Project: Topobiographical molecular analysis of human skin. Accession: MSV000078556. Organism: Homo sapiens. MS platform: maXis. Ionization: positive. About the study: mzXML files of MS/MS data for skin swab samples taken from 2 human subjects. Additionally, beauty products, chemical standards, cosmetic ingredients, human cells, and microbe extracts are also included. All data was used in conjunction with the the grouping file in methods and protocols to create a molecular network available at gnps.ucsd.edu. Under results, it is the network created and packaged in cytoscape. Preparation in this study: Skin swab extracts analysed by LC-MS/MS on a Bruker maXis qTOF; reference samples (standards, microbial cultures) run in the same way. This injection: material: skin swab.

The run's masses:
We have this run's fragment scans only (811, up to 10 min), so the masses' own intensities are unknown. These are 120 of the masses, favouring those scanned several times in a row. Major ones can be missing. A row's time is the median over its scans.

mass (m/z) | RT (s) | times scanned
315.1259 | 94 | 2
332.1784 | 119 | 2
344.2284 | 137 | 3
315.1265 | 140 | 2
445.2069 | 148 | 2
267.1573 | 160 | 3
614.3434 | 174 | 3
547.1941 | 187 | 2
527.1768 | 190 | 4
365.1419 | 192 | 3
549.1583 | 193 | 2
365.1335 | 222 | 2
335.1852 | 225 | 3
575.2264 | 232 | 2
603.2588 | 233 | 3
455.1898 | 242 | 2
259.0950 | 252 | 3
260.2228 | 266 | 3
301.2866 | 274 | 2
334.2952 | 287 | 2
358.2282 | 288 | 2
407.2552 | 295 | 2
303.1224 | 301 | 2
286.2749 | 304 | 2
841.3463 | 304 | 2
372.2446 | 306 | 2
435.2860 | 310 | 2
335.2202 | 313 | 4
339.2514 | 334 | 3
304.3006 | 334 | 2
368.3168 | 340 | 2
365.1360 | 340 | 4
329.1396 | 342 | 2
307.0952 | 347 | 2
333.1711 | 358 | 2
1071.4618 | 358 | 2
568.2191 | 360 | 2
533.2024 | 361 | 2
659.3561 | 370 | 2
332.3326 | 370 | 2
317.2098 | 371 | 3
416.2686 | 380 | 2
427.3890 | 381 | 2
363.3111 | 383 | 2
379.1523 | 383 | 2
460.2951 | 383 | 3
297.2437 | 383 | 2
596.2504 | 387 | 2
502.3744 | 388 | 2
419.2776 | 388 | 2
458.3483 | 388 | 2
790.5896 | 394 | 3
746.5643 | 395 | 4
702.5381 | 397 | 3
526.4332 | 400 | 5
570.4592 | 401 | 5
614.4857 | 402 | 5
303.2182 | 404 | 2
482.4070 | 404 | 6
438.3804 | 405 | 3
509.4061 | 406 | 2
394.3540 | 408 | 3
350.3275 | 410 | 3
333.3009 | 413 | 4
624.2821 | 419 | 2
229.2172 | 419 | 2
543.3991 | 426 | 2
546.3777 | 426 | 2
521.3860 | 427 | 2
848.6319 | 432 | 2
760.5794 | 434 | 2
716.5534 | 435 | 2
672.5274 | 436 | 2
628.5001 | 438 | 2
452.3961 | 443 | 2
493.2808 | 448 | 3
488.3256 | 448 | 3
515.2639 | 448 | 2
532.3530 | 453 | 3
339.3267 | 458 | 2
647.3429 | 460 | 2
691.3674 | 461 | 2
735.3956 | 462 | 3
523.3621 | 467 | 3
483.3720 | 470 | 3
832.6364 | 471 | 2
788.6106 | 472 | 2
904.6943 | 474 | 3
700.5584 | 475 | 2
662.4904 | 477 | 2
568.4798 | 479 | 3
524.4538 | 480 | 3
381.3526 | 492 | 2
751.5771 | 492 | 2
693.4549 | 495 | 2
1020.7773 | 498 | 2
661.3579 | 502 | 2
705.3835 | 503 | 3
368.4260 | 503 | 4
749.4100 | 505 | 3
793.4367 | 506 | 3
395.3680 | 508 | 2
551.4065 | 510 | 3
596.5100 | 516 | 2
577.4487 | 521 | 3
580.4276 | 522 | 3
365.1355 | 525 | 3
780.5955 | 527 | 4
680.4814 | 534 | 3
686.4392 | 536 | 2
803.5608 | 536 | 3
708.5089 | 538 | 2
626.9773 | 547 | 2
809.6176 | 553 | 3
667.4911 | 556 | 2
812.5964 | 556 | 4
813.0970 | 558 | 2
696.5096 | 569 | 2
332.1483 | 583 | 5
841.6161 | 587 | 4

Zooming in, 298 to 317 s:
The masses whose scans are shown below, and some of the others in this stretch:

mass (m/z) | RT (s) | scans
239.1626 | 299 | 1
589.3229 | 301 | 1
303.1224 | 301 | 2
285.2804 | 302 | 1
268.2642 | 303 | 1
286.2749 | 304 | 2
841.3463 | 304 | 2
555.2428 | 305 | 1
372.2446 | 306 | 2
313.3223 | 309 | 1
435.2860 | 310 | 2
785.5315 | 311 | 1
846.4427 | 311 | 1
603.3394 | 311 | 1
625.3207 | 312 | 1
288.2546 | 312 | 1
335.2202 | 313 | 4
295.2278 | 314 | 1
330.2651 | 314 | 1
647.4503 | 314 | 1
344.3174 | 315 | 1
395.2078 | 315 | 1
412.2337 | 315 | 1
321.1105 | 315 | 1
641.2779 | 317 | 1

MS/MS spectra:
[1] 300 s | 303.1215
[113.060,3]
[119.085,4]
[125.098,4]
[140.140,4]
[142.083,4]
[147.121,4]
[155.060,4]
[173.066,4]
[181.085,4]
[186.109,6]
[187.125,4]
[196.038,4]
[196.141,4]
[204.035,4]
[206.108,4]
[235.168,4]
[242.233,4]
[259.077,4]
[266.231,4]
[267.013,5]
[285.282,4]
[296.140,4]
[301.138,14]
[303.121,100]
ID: Ion formula probably C15H20NaO5+. Another ion of the same compound would help confirm this.

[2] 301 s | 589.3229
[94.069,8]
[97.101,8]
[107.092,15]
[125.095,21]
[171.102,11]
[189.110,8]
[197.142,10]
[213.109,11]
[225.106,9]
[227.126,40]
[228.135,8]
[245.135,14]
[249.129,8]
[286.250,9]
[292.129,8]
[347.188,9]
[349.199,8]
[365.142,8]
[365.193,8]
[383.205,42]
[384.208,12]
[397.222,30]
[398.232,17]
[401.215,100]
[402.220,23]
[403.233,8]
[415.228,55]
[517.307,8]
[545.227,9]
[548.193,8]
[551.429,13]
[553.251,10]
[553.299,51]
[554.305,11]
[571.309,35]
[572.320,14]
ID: Ion formula probably C29H49O12+.
Peak formulas, by exact mass: m/z 97.101 C7H13+; m/z 125.095 C8H13O+; m/z 171.102 C9H15O3+; m/z 189.110 C9H17O4+; m/z 213.109 C11H17O4+; m/z 227.126 C12H19O4+; m/z 245.135 C12H21O5+; m/z 249.129 C11H21O6+; m/z 349.199 C20H29O5+; m/z 365.142 C15H25O10+; m/z 365.193 C20H29O6+; m/z 383.205 C20H31O7+; m/z 397.222 C21H33O7+; m/z 401.215 C20H33O8+; m/z 403.233 C20H35O8+; m/z 415.228 C21H35O8+; m/z 553.299 C29H45O10+; m/z 571.309 C29H47O11+

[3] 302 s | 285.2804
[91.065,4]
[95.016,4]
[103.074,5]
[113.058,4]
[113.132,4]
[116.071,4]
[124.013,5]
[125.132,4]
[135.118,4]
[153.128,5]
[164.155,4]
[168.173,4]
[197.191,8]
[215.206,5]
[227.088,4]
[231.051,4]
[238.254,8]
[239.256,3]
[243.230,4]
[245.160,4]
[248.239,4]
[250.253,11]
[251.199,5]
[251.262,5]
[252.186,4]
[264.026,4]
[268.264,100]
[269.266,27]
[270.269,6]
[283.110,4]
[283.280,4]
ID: Ion formula probably C18H37O2+. Much of the strong signal is not assigned to this ion.

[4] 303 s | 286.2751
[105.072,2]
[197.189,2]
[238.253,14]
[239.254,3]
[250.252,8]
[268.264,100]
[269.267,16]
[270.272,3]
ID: Tentatively 1-aminoheptadec-3-ene-1,2-diol, CCCCCCCCCCCCCC=CC(O)C(N)O or a related isomer (C17H35NO2, [M+H]+). (p = 0.52).
Peak formulas, by exact mass: m/z 238.253 C16H32N+; m/z 250.252 C17H32N+; m/z 268.264 C17H34NO+

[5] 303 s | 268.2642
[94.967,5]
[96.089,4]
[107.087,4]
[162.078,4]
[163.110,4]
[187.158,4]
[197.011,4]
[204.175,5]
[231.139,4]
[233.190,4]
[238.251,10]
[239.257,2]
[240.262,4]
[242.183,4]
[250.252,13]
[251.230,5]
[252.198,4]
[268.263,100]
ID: Ion formula probably C17H34NO+. A better scan would help confirm this.

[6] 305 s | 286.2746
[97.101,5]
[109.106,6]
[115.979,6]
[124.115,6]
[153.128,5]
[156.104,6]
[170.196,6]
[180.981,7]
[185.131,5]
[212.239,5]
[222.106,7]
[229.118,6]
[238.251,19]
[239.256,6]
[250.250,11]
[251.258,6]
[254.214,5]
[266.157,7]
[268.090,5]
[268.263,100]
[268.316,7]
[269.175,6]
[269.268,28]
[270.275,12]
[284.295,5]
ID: Ion formula probably C17H36NO2+. A better scan would help confirm this. (p = 0.79).
Peak formulas, by exact mass: m/z 97.101 C7H13+; m/z 153.128 C10H17O+; m/z 238.251 C16H32N+; m/z 250.250 C17H32N+; m/z 268.263 C17H34NO+

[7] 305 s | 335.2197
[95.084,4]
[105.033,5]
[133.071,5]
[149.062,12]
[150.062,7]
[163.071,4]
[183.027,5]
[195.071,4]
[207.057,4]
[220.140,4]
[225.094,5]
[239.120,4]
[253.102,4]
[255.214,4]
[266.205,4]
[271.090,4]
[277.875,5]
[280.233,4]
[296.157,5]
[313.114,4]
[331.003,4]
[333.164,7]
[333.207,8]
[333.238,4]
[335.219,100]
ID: Ion formula probably C20H31O4+. A better scan would help confirm this.

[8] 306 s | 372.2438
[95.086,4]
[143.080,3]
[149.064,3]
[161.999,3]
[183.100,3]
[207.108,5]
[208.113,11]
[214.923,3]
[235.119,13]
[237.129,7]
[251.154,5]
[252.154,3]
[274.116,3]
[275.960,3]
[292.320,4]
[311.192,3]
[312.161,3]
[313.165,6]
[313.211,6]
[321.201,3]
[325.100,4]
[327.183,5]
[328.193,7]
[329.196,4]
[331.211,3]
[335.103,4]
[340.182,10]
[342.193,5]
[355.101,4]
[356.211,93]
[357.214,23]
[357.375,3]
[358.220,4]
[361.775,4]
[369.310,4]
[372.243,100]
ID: The ion is C25H30N3+. (p = 0.99).
Peak formulas, by exact mass: m/z 95.086 C7H11+; m/z 208.113 C15H14N+; m/z 235.119 C16H15N2+; m/z 251.154 C17H19N2+; m/z 313.165 C22H21N2+; m/z 327.183 C23H23N2+; m/z 329.196 C23H25N2+; m/z 342.193 C23H24N3+; m/z 356.211 C24H26N3+; m/z 372.243 C25H30N3+ precursor

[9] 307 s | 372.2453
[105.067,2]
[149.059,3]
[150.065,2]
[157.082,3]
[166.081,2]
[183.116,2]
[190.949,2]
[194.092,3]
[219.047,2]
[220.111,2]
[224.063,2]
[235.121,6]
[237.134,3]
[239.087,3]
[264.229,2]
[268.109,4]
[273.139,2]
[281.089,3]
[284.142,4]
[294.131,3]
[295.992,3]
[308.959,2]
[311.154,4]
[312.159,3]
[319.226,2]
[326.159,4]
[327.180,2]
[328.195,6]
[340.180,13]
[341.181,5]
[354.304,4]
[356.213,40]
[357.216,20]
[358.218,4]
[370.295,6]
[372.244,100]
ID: The ion is C25H30N3+. (p = 0.95).
Peak formulas, by exact mass: m/z 105.067 C8H9+; m/z 183.116 C14H15+; m/z 220.111 C16H14N+; m/z 235.121 C16H15N2+; m/z 273.139 C19H17N2+; m/z 284.142 C21H18N+; m/z 356.213 C24H26N3+; m/z 372.244 C25H30N3+ precursor

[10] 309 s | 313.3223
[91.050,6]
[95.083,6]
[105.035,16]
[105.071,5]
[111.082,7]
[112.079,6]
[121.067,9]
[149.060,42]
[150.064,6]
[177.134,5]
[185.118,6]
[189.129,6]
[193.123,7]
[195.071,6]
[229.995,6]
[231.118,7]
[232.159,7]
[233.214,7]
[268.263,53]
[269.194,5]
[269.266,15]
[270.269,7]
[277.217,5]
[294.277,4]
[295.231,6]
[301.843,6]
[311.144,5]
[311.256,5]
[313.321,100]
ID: Ion formula probably C19H41N2O+. A better scan would help confirm this.

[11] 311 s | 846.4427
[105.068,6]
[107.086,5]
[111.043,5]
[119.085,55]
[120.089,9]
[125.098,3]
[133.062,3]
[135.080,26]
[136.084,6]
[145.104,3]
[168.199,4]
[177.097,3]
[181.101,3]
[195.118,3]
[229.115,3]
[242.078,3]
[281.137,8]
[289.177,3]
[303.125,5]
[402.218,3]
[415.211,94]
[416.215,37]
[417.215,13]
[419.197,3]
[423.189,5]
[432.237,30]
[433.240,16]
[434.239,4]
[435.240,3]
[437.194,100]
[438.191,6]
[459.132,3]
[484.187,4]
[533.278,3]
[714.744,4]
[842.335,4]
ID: Ion formula probably C48H64NO12+. Another ion of the same compound would help confirm this. (p = 0.71).
Peak formulas, by exact mass: m/z 105.068 C8H9+; m/z 107.086 C8H11+; m/z 111.043 C6H7O2+; m/z 119.085 C9H11+; m/z 135.080 C9H11O+; m/z 281.137 C15H21O5+; m/z 303.125 C10H23O10+; m/z 423.189 C29H27O3+

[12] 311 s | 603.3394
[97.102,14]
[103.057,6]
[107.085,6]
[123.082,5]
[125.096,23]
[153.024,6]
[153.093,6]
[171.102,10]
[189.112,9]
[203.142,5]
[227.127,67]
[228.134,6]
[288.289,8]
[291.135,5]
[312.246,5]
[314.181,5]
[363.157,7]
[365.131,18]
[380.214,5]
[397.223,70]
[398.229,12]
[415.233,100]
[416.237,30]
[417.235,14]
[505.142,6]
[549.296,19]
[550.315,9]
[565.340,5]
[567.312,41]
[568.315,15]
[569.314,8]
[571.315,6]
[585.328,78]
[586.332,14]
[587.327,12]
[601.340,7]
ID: Ion formula probably C30H51O12+.
Peak formulas, by exact mass: m/z 97.102 C7H13+; m/z 107.085 C8H11+; m/z 125.096 C8H13O+; m/z 171.102 C9H15O3+; m/z 189.112 C9H17O4+; m/z 203.142 C14H19O+; m/z 227.127 C12H19O4+; m/z 291.135 C20H19O2+; m/z 397.223 C21H33O7+; m/z 415.233 C21H35O8+; m/z 549.296 C30H45O9+; m/z 567.312 C30H47O10+; m/z 585.328 C30H49O11+

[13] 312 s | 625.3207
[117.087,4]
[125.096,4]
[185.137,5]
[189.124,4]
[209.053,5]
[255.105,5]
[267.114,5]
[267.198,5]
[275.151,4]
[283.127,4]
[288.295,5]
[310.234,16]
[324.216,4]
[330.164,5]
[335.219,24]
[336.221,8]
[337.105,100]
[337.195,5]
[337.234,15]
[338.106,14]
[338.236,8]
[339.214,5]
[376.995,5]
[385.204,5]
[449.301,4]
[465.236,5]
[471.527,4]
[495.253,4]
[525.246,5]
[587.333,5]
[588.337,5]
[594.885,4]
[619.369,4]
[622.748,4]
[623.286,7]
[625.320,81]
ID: Ion formula probably C30H50NaO12+.
Peak formulas, by exact mass: m/z 125.096 C8H13O+; m/z 189.124 C11H18NaO+; m/z 255.105 C9H19O8+; m/z 283.127 C16H20NaO3+; m/z 385.204 C16H33O10+; m/z 465.236 C21H37O11+; m/z 625.320 C30H50NaO12+ precursor

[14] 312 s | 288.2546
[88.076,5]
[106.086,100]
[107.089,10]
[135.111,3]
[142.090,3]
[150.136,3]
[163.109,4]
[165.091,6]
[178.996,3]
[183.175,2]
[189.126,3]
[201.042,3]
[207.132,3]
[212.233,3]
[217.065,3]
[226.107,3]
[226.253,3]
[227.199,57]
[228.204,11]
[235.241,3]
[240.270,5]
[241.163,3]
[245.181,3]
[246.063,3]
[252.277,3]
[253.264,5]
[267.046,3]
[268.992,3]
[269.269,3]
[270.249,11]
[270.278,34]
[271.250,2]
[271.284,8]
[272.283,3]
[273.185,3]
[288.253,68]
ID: Tentatively Lauryl diethanolamide, CCCCCCCCCCCC(=O)N(CCO)CCO or a related isomer (C16H33NO3, [M+H]+). (p = 0.62). Class: Fatty Acyls.
Peak formulas, by exact mass: m/z 88.076 C4H10NO+; m/z 106.086 C4H12NO2+; m/z 227.199 C14H27O2+; m/z 288.253 C16H34NO3+ precursor

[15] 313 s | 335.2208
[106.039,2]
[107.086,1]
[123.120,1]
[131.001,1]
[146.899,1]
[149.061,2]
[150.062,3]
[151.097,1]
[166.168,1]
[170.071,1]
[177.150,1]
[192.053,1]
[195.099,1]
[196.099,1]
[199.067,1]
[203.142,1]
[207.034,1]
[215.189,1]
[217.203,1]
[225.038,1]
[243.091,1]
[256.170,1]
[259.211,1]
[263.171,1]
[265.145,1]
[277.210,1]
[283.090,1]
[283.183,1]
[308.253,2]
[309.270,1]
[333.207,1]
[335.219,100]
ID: Ion formula probably C20H31O4+. A better scan would help confirm this.

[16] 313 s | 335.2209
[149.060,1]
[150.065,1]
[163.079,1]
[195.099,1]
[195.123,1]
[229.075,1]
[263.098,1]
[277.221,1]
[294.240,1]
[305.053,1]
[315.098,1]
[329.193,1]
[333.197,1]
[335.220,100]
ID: Ion formula probably C20H31O4+. A better scan would help confirm this.

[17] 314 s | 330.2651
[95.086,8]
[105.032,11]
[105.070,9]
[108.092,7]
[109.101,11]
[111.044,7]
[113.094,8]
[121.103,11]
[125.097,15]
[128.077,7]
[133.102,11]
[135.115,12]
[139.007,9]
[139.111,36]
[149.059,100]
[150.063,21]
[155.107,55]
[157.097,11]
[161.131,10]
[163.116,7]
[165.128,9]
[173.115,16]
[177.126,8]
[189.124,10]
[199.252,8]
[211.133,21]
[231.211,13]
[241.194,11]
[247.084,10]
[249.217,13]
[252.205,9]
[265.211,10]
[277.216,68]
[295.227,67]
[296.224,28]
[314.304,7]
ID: The ion is C18H36NO4+. (p = 0.94).
Peak formulas, by exact mass: m/z 95.086 C7H11+; m/z 105.032 C7H5O+; m/z 105.070 C8H9+; m/z 109.101 C8H13+; m/z 111.044 C6H7O2+; m/z 113.094 C7H13O+; m/z 125.097 C8H13O+; m/z 133.102 C10H13+; m/z 135.115 C10H15+; m/z 139.111 C9H15O+; m/z 149.059 C9H9O2+; m/z 155.107 C9H15O2+; m/z 161.131 C12H17+; m/z 165.128 C11H17O+; m/z 173.115 C9H17O3+; m/z 177.126 C12H17O+; m/z 231.211 C17H27+; m/z 241.194 C18H25+; m/z 277.216 C18H29O2+; m/z 295.227 C18H31O3+; m/z 296.224 C17H30NO3+

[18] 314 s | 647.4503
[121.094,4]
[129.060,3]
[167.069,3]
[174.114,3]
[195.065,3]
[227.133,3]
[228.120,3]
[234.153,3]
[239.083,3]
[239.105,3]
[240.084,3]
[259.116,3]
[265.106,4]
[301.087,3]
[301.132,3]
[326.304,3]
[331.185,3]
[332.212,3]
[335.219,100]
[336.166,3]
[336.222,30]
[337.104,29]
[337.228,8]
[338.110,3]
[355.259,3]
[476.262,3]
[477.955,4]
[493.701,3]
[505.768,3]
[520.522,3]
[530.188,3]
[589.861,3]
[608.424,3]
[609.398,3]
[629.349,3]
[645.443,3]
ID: The ion is C36H64NaO8+. (p = 0.98)

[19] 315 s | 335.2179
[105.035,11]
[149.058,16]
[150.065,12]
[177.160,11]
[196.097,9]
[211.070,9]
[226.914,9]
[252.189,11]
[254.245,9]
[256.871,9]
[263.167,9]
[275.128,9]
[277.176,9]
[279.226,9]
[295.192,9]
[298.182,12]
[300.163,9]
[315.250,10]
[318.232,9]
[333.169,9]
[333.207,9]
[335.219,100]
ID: Ion formula probably C20H31O4+. A better scan would help confirm this.

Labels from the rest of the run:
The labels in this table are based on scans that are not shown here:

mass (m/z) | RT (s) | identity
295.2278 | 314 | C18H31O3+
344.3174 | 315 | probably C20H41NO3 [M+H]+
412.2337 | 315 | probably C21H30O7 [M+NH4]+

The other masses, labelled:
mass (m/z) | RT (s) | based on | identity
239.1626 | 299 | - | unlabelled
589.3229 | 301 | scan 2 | tentatively C29H49O12+
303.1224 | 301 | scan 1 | tentatively C15H20NaO5+
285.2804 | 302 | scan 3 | tentatively C18H37O2+ (the spectrum may be mixed)
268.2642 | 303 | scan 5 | tentatively C17H34NO+
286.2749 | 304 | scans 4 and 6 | tentatively 1-aminoheptadec-3-ene-1,2-diol or an isomer, C17H35NO2 [M+H]+
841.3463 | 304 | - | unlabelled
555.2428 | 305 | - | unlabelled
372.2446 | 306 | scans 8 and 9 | C25H30N3+
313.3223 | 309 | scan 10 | tentatively C19H41N2O+
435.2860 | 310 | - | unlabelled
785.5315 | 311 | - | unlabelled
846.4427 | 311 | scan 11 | tentatively C48H64NO12+
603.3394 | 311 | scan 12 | tentatively C30H51O12+
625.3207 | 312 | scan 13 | tentatively C30H50NaO12+
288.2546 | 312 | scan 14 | tentatively Lauryl diethanolamide or an isomer, C16H33NO3 [M+H]+, usually a lab contaminant
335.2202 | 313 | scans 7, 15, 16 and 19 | tentatively C20H31O4+
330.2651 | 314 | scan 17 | C18H36NO4+
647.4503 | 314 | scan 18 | C36H64NaO8+
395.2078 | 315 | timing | probably [M+H]+ of the molecule that gives 412.2337 (C21H30O7)
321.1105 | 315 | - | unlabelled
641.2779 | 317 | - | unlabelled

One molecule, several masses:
- At 315 s, 2 masses probably come from one molecule, C21H30O7: 412.2337 [M+NH4]+ and 395.2078 [M+H]+.